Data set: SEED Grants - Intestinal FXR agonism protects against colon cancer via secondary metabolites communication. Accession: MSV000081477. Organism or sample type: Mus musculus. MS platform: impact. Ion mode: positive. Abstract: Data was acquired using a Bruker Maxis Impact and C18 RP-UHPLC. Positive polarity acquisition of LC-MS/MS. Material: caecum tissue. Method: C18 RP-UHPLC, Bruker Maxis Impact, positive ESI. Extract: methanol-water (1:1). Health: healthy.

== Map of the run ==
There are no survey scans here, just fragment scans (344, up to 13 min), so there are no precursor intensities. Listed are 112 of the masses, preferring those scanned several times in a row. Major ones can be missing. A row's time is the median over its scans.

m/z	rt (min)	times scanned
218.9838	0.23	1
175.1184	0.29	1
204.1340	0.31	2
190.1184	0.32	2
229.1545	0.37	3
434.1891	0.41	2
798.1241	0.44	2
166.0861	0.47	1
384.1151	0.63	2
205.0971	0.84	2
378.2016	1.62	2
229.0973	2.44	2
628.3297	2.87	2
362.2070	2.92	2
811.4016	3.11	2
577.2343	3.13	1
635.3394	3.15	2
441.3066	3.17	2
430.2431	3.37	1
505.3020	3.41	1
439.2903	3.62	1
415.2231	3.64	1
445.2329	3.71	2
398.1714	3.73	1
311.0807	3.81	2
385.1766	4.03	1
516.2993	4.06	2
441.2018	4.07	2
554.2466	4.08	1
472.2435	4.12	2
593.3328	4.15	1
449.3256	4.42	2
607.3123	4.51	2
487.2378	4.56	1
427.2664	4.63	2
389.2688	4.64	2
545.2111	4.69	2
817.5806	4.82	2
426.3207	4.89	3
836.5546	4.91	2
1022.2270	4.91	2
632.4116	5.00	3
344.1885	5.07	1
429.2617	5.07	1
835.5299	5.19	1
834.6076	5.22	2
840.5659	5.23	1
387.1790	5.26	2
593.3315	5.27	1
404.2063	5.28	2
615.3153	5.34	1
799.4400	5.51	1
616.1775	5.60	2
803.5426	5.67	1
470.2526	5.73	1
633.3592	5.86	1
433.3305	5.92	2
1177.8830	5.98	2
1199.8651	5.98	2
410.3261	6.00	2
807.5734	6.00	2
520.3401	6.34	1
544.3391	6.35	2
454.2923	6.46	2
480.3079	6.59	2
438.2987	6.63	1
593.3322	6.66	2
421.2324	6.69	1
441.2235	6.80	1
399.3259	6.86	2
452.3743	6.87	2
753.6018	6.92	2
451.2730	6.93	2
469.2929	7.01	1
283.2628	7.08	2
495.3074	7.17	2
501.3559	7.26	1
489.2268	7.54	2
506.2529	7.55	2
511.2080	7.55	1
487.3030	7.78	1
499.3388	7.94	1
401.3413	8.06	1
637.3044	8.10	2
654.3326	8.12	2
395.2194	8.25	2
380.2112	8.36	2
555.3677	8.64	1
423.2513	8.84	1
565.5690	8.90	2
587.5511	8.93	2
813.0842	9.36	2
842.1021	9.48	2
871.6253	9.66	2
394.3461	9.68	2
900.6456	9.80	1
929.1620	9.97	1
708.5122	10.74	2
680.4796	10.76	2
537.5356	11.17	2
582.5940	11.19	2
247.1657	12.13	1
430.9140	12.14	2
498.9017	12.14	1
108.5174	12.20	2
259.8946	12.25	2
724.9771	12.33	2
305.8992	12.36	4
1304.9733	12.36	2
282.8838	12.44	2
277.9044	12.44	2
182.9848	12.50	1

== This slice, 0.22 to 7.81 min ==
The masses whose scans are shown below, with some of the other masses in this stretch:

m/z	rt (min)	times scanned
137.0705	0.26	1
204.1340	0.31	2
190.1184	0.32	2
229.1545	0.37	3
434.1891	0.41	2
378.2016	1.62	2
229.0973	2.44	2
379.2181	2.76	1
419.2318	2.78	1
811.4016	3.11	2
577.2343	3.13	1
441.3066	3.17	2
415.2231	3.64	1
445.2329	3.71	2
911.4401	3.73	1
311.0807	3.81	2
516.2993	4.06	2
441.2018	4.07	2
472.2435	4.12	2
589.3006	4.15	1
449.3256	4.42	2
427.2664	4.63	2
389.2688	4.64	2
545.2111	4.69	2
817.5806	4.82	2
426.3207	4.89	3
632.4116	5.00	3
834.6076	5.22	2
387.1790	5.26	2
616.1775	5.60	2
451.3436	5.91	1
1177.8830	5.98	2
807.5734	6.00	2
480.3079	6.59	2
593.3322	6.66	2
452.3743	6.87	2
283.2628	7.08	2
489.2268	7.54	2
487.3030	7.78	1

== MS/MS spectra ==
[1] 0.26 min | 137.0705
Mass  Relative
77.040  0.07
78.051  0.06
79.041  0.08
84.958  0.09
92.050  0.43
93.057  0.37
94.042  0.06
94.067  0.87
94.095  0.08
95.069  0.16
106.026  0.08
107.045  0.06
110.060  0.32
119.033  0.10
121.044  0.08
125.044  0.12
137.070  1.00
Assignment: Tentative composition C7H9N2O+. The call may need more than this one scan.

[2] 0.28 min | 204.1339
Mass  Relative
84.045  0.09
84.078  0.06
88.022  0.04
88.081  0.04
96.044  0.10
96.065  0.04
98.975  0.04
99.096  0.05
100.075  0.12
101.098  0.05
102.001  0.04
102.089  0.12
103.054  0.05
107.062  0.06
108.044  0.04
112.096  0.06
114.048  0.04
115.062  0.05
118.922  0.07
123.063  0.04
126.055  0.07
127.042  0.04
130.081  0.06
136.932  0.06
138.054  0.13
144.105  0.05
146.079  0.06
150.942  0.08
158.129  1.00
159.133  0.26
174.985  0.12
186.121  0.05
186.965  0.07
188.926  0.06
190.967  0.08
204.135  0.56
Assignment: Tentative composition C8H18N3O3+.
Peak assignments: 84.045 C4H6NO+; 96.044 C5H6NO+; 100.075 C5H10NO+; 126.055 C6H8NO2+; 158.129 C7H16N3O+; 204.135 C8H18N3O3+ (precursor)

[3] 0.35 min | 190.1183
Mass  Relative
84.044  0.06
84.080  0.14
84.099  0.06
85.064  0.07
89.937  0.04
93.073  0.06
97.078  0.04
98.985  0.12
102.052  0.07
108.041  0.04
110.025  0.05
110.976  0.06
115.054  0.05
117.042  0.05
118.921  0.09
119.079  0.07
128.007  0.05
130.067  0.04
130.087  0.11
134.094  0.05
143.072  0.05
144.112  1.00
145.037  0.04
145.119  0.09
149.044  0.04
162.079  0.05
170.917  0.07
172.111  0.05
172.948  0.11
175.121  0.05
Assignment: Tentative composition C7H16N3O3+.
Peak assignments: 84.044 C4H6NO+; 84.080 C5H10N+; 85.064 C5H9O+; 130.087 C6H12NO2+; 144.112 C6H14N3O+

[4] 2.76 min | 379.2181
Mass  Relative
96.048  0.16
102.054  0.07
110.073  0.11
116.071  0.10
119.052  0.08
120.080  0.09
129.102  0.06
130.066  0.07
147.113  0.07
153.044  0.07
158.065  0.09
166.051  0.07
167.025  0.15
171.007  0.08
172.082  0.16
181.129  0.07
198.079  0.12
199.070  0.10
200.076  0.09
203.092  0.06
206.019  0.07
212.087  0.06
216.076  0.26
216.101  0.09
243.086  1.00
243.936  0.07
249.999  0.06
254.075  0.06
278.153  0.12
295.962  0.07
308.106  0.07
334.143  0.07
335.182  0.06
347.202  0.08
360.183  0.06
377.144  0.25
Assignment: Low-mass fragments fit 147.113 C6H15N2O2+, 129.102 C6H13N2O+, 102.054 C4H8NO2+. Formula: undetermined. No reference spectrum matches.

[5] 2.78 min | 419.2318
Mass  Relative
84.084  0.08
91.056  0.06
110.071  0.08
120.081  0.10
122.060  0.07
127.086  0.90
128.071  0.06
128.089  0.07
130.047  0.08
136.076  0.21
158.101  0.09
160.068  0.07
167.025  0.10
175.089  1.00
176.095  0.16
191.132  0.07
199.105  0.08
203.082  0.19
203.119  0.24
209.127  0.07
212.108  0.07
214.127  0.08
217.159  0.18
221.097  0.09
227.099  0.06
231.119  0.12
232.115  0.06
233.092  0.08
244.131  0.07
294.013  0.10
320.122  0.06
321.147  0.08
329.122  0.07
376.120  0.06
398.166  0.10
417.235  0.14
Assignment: Low-mass fragments fit 136.076 C8H10NO+, 128.071 C6H10NO2+, 127.086 C6H11N2O+, 122.060 C7H8NO+, 120.081 C8H10N+, 110.071 C5H8N3+. Commonly read as 136.076 (tyrosine immonium), though other structures fit. Formula: undetermined. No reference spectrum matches.

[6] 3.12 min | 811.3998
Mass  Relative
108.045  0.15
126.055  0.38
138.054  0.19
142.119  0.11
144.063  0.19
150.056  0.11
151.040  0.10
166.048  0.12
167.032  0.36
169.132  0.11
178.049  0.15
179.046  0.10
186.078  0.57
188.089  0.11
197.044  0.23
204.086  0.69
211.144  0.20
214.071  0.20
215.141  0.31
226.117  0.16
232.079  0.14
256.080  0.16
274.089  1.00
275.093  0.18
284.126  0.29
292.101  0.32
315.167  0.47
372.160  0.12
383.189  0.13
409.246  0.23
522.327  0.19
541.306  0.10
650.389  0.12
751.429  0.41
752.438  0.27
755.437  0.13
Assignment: Low-mass fragments fit 138.054 C7H8NO2+, 126.055 C6H8NO2+. Formula: undetermined. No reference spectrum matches.

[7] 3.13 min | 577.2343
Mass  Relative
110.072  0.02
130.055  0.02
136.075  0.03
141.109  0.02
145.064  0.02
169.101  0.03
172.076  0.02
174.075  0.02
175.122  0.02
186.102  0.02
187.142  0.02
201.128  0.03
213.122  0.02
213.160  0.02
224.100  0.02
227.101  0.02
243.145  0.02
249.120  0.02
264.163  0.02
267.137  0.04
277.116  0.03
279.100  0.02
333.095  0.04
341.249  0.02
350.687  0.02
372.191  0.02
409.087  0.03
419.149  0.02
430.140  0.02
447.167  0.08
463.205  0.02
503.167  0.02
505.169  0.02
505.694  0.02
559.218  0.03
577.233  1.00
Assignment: Low-mass fragments fit 169.101 C13H13+, 136.075 C8H10NO+. Commonly read as 136.075 (tyrosine immonium), though other structures fit. Formula: undetermined. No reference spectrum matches.

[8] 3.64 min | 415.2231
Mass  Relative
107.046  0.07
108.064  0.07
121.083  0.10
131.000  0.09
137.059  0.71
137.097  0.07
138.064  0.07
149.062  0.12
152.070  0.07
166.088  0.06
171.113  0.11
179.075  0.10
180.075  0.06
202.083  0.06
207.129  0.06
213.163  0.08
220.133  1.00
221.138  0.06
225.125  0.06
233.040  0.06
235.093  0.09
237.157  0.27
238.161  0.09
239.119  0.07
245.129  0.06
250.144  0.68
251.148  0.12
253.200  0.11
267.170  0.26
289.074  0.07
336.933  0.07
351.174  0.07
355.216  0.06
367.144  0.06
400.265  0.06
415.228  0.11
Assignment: Tentative composition C23H31N2O5+.
Peak assignments: 107.046 C2H7N2O3+; 137.059 C8H9O2+; 137.097 C9H13O+; 152.070 C8H10NO2+; 171.113 C8H15N2O2+; 213.163 C16H21+; 220.133 C13H18NO2+; 250.144 C14H20NO3+; 267.170 C14H23N2O3+

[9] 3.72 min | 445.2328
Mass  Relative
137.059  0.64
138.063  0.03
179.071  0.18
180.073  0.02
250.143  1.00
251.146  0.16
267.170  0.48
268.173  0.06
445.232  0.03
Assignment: [M+H]+ of C24H32N2O6; best candidate, uncertain: JBIR-94, COc1cc(CCC(=O)NCCCCNC(=O)CCc2ccc(O)c(OC)c2)ccc1O. Likely class: Phenols.
Peak assignments: 137.059 C8H9O2+; 250.143 C14H20NO3+; 267.170 C14H23N2O3+; 445.232 C24H33N2O6+ (precursor)
Candidates for C24H32N2O6 [M+H]+, with the chance of each: 67% JBIR-94, COc1cc(CCC(=O)NCCCCNC(=O)CCc2ccc(O)c(OC)c2)ccc1O; 33% something else

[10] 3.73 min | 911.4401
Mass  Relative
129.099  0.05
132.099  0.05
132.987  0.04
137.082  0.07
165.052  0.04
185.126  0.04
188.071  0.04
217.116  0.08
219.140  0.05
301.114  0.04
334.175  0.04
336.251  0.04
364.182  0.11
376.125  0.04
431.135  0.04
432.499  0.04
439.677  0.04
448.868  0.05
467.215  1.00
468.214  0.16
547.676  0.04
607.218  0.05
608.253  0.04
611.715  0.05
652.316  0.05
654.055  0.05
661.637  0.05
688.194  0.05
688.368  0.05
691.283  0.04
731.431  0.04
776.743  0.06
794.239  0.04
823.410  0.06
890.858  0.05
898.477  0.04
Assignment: Comes out with scan 9, and the two masses fit one molecule, C24H32N2O6, as [M+H]+ there and [2M+Na]+ here. [2M+Na]+ of C24H32N2O6; best candidate, uncertain: JBIR-94, COc1cc(CCC(=O)NCCCCNC(=O)CCc2ccc(O)c(OC)c2)ccc1O. Another ion of the same compound would help confirm this.
Peak assignments: 132.987 C2HN2O5+; 137.082 C6H9N4+; 165.052 C7H10NaO3+; 185.126 C7H18N2NaO2+; 334.175 C17H24N3O4+; 376.125 C19H19N3NaO4+; 731.431 C40H60N4NaO7+

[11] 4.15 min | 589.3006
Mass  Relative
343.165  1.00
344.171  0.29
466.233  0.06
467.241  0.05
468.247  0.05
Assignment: [M+H]+ of C33H40N4O6; best candidate, uncertain: C=CC1=C(C)C(CC2=NC(=Cc3[nH]c(CC4NC(=O)C(C)=C4CC)c(C)c3CCC(=O)O)C(CCC(=O)O)=C2C)NC1=O.
Peak assignments: 343.165 C19H23N2O4+; 466.233 C26H32N3O5+; 467.241 C28H35O6+; 468.247 C26H34N3O5+
Candidates for C33H40N4O6 [M+H]+, with the chance of each: 55% C=CC1=C(C)C(CC2=NC(=Cc3[nH]c(CC4NC(=O)C(C)=C4CC)c(C)c3CCC(=O)O)C(CCC(=O)O)=C2C)NC1=O; 45% something else

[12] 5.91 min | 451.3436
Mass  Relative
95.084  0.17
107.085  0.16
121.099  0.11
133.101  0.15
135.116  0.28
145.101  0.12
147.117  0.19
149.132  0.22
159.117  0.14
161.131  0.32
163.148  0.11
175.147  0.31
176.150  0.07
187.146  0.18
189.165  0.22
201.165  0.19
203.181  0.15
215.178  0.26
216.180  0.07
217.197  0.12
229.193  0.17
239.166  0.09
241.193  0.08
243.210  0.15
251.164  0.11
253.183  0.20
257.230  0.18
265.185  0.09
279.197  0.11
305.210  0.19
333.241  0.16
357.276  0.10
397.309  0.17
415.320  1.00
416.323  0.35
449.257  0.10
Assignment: Tentative composition C27H47O5+. The call may need more than this one scan.
Peak assignments: 107.085 C8H11+; 133.101 C10H13+; 135.116 C10H15+; 145.101 C11H13+; 147.117 C11H15+; 149.132 C11H17+; 159.117 C12H15+; 163.148 C12H19+; 175.147 C13H19+; 243.210 C18H27+; 251.164 C15H23O3+; 305.210 C19H29O3+; 333.241 C21H33O3+; 357.276 C24H37O2+; 397.309 C27H41O2+; 415.320 C27H43O3+

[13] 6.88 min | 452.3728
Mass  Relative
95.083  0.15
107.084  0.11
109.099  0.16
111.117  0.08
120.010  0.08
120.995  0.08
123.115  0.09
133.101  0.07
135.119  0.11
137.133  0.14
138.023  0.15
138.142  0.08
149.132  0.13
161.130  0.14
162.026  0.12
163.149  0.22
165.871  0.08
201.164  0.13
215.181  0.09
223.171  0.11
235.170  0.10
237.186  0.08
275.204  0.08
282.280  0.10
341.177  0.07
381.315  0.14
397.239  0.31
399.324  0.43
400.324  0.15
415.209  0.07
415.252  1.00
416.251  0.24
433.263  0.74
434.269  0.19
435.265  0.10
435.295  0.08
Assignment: Tentative composition C27H50NO4+. Some main peaks are unassigned, so the spectrum may be mixed.

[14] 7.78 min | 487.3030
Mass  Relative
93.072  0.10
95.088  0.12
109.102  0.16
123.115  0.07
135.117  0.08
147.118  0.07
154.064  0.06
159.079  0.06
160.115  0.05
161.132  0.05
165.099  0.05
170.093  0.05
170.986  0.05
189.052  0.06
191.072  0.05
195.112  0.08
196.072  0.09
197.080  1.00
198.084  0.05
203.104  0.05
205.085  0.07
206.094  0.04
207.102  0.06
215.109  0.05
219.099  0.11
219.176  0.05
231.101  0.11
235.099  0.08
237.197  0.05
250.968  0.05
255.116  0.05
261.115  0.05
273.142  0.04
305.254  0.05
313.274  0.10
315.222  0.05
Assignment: Tentative composition C27H44NaO6+.
Peak assignments: 135.117 C10H15+; 159.079 C11H11O+; 161.132 C12H17+; 189.052 C9H10NaO3+; 197.080 C10H13O4+; 203.104 C11H16NaO2+; 205.085 C12H13O3+; 219.099 C11H16NaO3+; 231.101 C14H15O3+; 313.274 C19H37O3+
Candidates for C27H44O6 [M+Na]+, with the chance of each: 21% Periplocoside N, CC1OC(OC(C)C2(O)CCC3C4CC=C5CC(O)CCC5(C)C4CCC32C)CC(O)C1O; 5% CC(O)C1CCC2(O)C3CC=C4CC(OC5CC(O)C(O)C(C)O5)CCC4(C)C3CCC12C; 3% CC1OC(OC(C)C2CCC3(O)C4CC=C5CC(O)CCC5(C)C4CCC23C)CC(O)C1O; 71% something else

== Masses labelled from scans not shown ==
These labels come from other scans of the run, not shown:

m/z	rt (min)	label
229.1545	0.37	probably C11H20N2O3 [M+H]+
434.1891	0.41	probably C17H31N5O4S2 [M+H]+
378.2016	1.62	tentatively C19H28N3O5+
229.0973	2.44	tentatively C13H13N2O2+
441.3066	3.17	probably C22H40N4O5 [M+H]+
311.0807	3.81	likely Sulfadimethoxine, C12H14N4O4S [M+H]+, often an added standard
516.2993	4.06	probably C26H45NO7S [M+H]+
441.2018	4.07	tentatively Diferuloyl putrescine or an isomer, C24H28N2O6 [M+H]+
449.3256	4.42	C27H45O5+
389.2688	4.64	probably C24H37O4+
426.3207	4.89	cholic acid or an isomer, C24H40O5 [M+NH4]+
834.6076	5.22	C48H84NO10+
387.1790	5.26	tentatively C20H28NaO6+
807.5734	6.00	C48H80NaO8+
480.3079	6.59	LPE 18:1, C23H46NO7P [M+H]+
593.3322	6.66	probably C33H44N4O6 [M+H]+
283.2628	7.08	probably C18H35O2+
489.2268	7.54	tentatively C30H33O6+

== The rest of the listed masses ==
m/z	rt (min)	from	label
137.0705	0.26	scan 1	tentatively C7H9N2O+
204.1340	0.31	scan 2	tentatively C8H18N3O3+
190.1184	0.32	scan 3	tentatively C7H16N3O3+
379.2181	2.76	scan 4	unassigned
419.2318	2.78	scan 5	unassigned
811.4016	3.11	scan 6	unassigned
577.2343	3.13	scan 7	unassigned
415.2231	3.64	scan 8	tentatively C23H31N2O5+
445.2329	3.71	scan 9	tentatively JBIR-94, C24H32N2O6 [M+H]+
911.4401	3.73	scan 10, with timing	probably [2M+Na]+ of the molecule that gives 445.2329 (tentatively JBIR-94)
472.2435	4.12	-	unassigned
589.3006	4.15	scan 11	tentatively C=CC1=C(C)C(CC2=NC(=Cc3[nH]c(CC4NC(=O)C(C)=C4CC)c(C)c3CCC(=O)O)C(CCC(=O)O)=C2C)NC1=O, C33H40N4O6 [M+H]+
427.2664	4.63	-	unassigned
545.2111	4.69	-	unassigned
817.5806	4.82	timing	probably [2M+H]+ of the molecule that gives 426.3207 (cholic acid or an isomer)
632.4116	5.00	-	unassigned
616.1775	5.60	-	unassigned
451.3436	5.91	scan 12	tentatively C27H47O5+
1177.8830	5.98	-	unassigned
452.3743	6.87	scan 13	tentatively C27H50NO4+ (the spectrum may be mixed)
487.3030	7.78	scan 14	tentatively C27H44NaO6+

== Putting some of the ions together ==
- At 3.71 min, 2 masses probably come from one molecule, tentatively JBIR-94 (C24H32N2O6): 445.2329 [M+H]+ and 911.4401 [2M+Na]+.
- At 4.89 min, 2 masses probably come from one molecule, cholic acid or an isomer (C24H40O5): 426.3207 [M+NH4]+ and 817.5806 [2M+H]+.